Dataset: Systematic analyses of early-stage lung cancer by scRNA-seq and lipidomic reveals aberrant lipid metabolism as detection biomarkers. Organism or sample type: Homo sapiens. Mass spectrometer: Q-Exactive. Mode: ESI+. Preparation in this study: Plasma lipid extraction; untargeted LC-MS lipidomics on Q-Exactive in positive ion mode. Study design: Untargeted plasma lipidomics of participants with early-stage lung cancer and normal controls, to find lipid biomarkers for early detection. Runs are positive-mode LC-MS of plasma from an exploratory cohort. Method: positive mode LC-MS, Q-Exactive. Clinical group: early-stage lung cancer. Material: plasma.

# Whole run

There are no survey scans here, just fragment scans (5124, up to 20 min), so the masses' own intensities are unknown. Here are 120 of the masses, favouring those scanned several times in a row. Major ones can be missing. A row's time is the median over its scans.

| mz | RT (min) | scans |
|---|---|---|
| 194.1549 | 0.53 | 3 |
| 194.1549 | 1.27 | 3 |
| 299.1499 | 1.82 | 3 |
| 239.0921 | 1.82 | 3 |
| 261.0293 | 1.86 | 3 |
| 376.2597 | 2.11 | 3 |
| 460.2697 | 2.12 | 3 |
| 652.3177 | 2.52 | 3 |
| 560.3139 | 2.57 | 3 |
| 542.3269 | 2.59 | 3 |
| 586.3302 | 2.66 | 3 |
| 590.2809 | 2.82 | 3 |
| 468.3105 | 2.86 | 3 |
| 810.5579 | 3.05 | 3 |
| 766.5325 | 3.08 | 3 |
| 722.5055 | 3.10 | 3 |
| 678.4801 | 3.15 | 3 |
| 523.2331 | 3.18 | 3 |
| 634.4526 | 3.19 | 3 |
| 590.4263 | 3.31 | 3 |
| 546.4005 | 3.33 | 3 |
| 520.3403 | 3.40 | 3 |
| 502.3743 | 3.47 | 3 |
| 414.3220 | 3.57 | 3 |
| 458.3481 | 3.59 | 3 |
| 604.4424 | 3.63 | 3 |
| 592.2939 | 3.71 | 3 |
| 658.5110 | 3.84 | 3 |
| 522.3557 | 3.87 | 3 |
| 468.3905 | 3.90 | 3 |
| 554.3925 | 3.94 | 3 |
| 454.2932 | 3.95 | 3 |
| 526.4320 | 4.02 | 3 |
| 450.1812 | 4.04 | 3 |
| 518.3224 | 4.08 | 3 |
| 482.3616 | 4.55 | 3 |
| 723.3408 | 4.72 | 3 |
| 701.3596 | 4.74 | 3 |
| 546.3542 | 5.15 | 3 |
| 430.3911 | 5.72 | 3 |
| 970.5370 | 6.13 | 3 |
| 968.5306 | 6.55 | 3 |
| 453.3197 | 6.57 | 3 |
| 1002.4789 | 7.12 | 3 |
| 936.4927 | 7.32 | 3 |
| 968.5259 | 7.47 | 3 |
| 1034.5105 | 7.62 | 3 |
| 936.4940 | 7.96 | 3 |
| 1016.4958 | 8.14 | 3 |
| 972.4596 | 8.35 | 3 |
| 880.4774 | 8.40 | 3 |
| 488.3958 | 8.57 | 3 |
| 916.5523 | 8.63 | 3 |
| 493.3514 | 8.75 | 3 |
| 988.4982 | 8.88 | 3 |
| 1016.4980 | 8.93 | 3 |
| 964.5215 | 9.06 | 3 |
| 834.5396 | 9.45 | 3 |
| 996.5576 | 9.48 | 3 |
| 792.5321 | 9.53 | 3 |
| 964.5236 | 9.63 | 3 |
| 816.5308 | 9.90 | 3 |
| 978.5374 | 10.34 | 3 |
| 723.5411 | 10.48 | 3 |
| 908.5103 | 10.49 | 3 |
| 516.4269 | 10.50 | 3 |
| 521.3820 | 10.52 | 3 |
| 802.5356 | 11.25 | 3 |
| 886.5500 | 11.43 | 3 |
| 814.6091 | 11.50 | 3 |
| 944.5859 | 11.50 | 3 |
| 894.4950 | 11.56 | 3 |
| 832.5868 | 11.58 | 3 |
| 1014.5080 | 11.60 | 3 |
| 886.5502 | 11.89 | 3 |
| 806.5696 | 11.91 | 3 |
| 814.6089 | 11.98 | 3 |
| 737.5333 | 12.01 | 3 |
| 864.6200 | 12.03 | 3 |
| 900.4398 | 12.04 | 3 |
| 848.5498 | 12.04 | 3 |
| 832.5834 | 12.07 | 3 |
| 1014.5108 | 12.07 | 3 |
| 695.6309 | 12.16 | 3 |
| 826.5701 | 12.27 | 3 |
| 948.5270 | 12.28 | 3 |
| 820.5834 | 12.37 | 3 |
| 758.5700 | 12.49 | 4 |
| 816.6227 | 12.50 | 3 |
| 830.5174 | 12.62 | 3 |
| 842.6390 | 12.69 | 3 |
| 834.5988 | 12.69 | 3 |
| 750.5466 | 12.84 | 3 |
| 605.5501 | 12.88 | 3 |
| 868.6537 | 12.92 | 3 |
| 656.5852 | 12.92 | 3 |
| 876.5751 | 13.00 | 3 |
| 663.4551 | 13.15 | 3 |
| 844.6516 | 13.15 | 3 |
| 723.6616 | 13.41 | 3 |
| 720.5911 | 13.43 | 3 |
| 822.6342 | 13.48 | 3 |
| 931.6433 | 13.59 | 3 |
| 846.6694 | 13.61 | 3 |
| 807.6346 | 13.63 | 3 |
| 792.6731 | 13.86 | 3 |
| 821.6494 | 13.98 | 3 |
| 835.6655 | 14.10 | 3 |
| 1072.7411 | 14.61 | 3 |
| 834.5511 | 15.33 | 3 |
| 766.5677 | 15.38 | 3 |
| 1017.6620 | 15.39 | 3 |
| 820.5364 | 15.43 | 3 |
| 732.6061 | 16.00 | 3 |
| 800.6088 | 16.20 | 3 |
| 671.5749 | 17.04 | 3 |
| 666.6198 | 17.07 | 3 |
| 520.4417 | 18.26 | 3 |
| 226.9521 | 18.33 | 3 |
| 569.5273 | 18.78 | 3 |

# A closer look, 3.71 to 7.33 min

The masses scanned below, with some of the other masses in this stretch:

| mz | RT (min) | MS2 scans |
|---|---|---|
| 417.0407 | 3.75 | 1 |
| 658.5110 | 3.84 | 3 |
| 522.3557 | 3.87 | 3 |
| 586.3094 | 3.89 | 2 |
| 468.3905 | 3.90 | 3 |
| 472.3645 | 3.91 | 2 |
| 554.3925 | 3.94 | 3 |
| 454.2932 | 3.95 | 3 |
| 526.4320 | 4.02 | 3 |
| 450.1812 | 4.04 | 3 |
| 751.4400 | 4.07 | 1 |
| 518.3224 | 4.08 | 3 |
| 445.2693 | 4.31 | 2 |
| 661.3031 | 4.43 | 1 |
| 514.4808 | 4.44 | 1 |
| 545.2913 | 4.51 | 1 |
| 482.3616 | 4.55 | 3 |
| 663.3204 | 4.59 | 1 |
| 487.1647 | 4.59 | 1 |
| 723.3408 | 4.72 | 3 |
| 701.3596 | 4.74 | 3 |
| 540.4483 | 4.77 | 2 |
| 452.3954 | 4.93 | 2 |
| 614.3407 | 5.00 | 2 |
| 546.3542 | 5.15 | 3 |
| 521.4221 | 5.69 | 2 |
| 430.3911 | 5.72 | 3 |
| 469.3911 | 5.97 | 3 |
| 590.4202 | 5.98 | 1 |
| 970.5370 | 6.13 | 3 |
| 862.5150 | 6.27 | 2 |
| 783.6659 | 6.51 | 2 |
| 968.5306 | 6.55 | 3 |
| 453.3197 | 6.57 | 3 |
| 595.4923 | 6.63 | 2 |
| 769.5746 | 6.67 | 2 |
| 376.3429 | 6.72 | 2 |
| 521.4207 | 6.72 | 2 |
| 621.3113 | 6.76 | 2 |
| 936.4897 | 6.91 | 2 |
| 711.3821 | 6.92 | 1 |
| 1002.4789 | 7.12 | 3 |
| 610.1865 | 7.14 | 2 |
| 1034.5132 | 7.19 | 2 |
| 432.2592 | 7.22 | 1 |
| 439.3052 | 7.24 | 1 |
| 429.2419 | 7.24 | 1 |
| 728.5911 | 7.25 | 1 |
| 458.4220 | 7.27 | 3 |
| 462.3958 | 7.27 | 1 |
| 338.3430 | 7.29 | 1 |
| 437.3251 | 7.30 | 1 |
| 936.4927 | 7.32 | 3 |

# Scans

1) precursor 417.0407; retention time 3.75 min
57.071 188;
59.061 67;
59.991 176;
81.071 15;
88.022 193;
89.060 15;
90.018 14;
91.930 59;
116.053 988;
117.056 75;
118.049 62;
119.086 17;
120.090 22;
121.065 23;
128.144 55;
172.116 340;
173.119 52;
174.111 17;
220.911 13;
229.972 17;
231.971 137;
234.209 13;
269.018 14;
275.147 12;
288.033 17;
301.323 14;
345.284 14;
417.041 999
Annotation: Tentative formulas, best first: C13H18N2NaO8S2+, score 0.20. Fragments with one fitting formula: 128.144 C8H18N+, 59.061 C2H7N2+, 57.071 C4H9+.

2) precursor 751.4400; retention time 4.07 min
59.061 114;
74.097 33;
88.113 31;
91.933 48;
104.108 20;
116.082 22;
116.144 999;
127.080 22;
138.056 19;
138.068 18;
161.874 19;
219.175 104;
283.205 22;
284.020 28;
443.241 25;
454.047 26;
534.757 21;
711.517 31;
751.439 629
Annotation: Ion formula C42H64NaO10+; adduct and structure open. This ion alone may not settle the call. Much of the strong signal is not assigned to this ion.

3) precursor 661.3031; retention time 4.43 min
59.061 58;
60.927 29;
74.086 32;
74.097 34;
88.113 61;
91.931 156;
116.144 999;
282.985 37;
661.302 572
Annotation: Fragments with one fitting formula: 116.144 C7H18N+, 88.113 C5H14N+, 59.061 C2H7N2+.

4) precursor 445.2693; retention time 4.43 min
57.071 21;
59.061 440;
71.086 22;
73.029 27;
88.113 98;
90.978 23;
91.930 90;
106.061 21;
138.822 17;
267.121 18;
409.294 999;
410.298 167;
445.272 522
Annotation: Precursor loses HCl to 409.294. Fragments with one fitting formula: 88.113 C5H14N+, 59.061 C2H7N2+.

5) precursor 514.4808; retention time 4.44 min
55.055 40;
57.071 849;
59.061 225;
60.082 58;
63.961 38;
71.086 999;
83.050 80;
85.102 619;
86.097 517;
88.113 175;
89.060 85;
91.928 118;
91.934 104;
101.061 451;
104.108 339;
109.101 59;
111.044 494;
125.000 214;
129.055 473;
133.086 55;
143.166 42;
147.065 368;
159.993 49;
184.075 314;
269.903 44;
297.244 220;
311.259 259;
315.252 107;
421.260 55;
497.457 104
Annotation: Tentative formulas, best first: C31H64NO4+, score 0.45. Precursor loses NH3 to 497.457. Fragments with one fitting formula: 109.101 C8H13+, 104.108 C5H14NO+, 89.060 C4H9O2+, 88.113 C5H14N+, 86.097 C5H12N+, 85.102 C6H13+, 71.086 C5H11+, 60.082 C3H10N+, 59.061 C2H7N2+, 57.071 C4H9+. Possible markers: 104.108 (choline).

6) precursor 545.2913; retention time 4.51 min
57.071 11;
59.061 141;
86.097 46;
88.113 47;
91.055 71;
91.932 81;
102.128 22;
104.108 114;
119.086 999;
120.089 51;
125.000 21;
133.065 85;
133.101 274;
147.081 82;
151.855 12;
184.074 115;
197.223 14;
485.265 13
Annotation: Fragments with one fitting formula: 119.086 C9H11+, 104.108 C5H14NO+, 91.055 C7H7+, 59.061 C2H7N2+.

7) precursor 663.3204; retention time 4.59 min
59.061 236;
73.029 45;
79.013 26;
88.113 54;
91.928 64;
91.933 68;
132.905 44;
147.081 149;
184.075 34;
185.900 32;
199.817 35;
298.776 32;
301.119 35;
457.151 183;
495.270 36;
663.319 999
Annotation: Fragments with one fitting formula: 88.113 C5H14N+, 73.029 C3H5O2+, 59.061 C2H7N2+.

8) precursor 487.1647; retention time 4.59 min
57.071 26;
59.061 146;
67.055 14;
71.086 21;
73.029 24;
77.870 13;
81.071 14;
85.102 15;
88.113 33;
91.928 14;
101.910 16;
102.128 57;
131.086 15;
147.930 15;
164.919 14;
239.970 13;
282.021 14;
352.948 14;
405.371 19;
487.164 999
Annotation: Fragments with one fitting formula: 131.086 C10H11+, 102.128 C6H16N+, 88.113 C5H14N+, 85.102 C6H13+, 81.071 C6H9+, 73.029 C3H5O2+, 71.086 C5H11+, 67.055 C5H7+, 59.061 C2H7N2+, 57.071 C4H9+.

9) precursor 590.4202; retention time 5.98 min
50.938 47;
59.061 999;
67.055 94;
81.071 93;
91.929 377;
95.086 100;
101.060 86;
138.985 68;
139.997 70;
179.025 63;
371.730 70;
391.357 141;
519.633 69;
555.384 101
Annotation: Precursor loses H2O + NH3 to 555.384. Fragments with one fitting formula: 95.086 C7H11+, 81.071 C6H9+, 67.055 C5H7+, 59.061 C2H7N2+.

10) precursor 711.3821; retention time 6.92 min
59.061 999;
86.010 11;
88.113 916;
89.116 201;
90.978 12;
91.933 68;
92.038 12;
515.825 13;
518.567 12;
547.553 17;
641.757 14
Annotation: Fragments with one fitting formula: 88.113 C5H14N+, 59.061 C2H7N2+.

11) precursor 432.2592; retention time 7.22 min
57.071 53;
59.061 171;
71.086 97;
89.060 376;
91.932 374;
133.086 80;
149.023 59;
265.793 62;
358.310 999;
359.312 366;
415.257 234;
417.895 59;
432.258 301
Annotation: Fragments with one fitting formula: 89.060 C4H9O2+, 71.086 C5H11+, 59.061 C2H7N2+, 57.071 C4H9+. Possible markers: 89.060 (polyethylene glycol unit).

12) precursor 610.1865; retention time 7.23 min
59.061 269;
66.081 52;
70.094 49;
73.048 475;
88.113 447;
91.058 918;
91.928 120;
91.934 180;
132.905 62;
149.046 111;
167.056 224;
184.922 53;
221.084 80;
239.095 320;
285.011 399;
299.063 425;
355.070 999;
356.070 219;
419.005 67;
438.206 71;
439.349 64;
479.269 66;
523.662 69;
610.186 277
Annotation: Reads as siloxane background ion.

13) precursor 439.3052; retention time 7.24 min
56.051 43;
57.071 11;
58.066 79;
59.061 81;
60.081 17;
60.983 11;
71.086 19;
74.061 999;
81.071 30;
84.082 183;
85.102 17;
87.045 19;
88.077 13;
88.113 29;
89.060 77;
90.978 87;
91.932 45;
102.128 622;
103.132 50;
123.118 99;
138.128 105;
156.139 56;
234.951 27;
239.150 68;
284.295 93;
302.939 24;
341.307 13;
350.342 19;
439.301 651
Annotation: Fragments with one fitting formula: 138.128 C9H16N+, 123.118 C9H15+, 102.128 C6H16N+, 89.060 C4H9O2+, 84.082 C5H10N+, 74.061 C3H8NO+, 59.061 C2H7N2+, 58.066 C3H8N+. Possible markers: 84.082 (lysine or pipecolate immonium).

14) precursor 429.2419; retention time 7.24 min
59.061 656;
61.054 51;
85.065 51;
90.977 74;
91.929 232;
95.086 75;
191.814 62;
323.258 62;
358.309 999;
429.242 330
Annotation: Tentative composition C24H38KO4+. A better scan would help confirm this. Much of the strong signal is not assigned to this ion.

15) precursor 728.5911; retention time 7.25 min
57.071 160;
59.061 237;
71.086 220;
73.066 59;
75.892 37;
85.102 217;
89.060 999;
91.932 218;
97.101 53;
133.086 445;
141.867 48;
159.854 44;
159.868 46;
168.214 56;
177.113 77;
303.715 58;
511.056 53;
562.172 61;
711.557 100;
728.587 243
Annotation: [M+NH4]+ of C38H78O11; a weak lead is CCCCCCCCCCCCCCCCCCOCCOCCOCCOCCOCCOCCOCCOCCOCCOCCO or something close to it. Likely class: Organooxygen compounds.
Peaks:
- 57.071: C4H9+
- 71.086: C5H11+
- 73.066: C4H9O+
- 85.102: C6H13+
- 97.101: C7H13+
- 728.587: C38H82NO11+ precursor

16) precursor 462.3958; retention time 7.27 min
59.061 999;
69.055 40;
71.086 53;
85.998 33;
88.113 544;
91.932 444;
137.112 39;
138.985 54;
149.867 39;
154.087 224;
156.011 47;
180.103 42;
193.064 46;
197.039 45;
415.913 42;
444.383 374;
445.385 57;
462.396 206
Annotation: Tentative composition C29H52NO3+. A better scan would help confirm this. Much of the strong signal is not assigned to this ion.

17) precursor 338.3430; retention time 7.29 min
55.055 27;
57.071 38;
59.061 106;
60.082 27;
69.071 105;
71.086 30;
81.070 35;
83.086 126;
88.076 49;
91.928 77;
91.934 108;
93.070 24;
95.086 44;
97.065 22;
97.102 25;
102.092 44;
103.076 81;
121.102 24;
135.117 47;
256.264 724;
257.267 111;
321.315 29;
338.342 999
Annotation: [M+H]+ of C22H43NO; a weak lead is N-cyclohexylhexadecanamide, CCCCCCCCCCCCCCCC(=O)NC1CCCCC1 or something close to it. Likely class: Fatty Acyls.
Peaks:
- 57.071: C4H9+
- 69.071: C5H9+
- 71.086: C5H11+
- 81.070: C6H9+
- 83.086: C6H11+
- 88.076: C4H10NO+
- 95.086: C7H11+
- 102.092: C5H12NO+
- 135.117: C10H15+
- 256.264: C16H34NO+ (loss of C6H10)
- 338.342: C22H44NO+ precursor

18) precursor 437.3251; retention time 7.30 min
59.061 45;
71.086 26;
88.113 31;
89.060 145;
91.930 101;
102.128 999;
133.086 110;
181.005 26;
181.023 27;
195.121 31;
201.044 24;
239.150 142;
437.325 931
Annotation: Fragments with one fitting formula: 102.128 C6H16N+, 89.060 C4H9O2+.

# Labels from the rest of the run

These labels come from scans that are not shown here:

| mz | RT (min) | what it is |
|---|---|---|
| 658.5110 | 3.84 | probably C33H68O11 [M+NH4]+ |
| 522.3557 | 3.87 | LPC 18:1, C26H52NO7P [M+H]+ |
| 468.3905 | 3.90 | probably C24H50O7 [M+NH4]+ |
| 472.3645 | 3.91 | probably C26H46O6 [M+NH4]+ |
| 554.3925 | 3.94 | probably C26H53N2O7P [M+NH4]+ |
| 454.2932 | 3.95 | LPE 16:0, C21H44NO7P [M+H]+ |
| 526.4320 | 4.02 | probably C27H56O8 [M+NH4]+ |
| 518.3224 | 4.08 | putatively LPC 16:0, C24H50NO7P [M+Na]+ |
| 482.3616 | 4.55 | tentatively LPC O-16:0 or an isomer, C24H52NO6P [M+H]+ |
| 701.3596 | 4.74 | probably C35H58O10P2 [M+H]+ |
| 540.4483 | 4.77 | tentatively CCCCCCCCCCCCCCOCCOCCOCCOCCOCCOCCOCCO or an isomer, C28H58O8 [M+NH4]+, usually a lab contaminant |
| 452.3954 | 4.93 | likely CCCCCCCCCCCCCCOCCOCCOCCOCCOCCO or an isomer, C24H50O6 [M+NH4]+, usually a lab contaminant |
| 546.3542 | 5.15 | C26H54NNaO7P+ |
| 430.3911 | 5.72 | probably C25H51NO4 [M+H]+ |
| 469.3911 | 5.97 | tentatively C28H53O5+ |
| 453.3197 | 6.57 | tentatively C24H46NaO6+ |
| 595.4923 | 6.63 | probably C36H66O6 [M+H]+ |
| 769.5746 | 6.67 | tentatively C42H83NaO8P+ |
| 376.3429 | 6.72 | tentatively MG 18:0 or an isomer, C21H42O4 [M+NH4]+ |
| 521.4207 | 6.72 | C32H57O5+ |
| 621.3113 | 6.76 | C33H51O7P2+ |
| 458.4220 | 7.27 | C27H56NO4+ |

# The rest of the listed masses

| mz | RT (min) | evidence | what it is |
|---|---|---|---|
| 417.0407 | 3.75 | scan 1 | not assigned |
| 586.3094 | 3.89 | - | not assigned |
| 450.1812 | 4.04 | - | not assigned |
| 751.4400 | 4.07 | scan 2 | probably C42H64NaO10+ (the spectrum may be mixed) |
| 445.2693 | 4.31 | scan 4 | not assigned |
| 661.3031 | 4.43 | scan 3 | not assigned |
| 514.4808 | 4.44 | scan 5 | not assigned |
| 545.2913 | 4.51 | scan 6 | not assigned |
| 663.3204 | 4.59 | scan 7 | not assigned |
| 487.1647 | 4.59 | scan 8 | not assigned |
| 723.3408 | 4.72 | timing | probably [M+Na]+ of the molecule that gives 701.3596 (C35H58O10P2) |
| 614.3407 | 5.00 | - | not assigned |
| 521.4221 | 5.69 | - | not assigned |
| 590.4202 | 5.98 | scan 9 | not assigned |
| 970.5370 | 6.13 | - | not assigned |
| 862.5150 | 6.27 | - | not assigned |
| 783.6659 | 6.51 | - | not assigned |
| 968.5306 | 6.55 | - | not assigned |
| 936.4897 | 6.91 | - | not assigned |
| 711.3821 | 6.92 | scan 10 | not assigned |
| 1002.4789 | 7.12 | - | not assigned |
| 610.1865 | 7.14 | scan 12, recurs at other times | probably a siloxane background ion (perhaps background, or a peak's tail) |
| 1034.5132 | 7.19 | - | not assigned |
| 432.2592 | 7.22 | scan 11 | not assigned |
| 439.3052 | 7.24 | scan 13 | not assigned |
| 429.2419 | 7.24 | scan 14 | tentatively C24H38KO4+ (the spectrum may be mixed) |
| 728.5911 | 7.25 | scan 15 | tentatively CCCCCCCCCCCCCCCCCCOCCOCCOCCOCCOCCOCCOCCOCCOCCOCCO or an isomer, C38H78O11 [M+NH4]+, usually a lab contaminant |
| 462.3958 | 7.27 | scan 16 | tentatively C29H52NO3+ (the spectrum may be mixed) |
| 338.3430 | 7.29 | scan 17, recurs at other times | tentatively N-cyclohexylhexadecanamide or an isomer, C22H43NO [M+H]+, usually a lab contaminant (perhaps background, or a peak's tail) |
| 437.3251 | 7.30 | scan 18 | not assigned |
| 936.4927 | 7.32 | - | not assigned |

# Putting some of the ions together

- At 4.74 min, 2 masses probably come from one molecule, C35H58O10P2: 701.3596 [M+H]+ and 723.3408 [M+Na]+.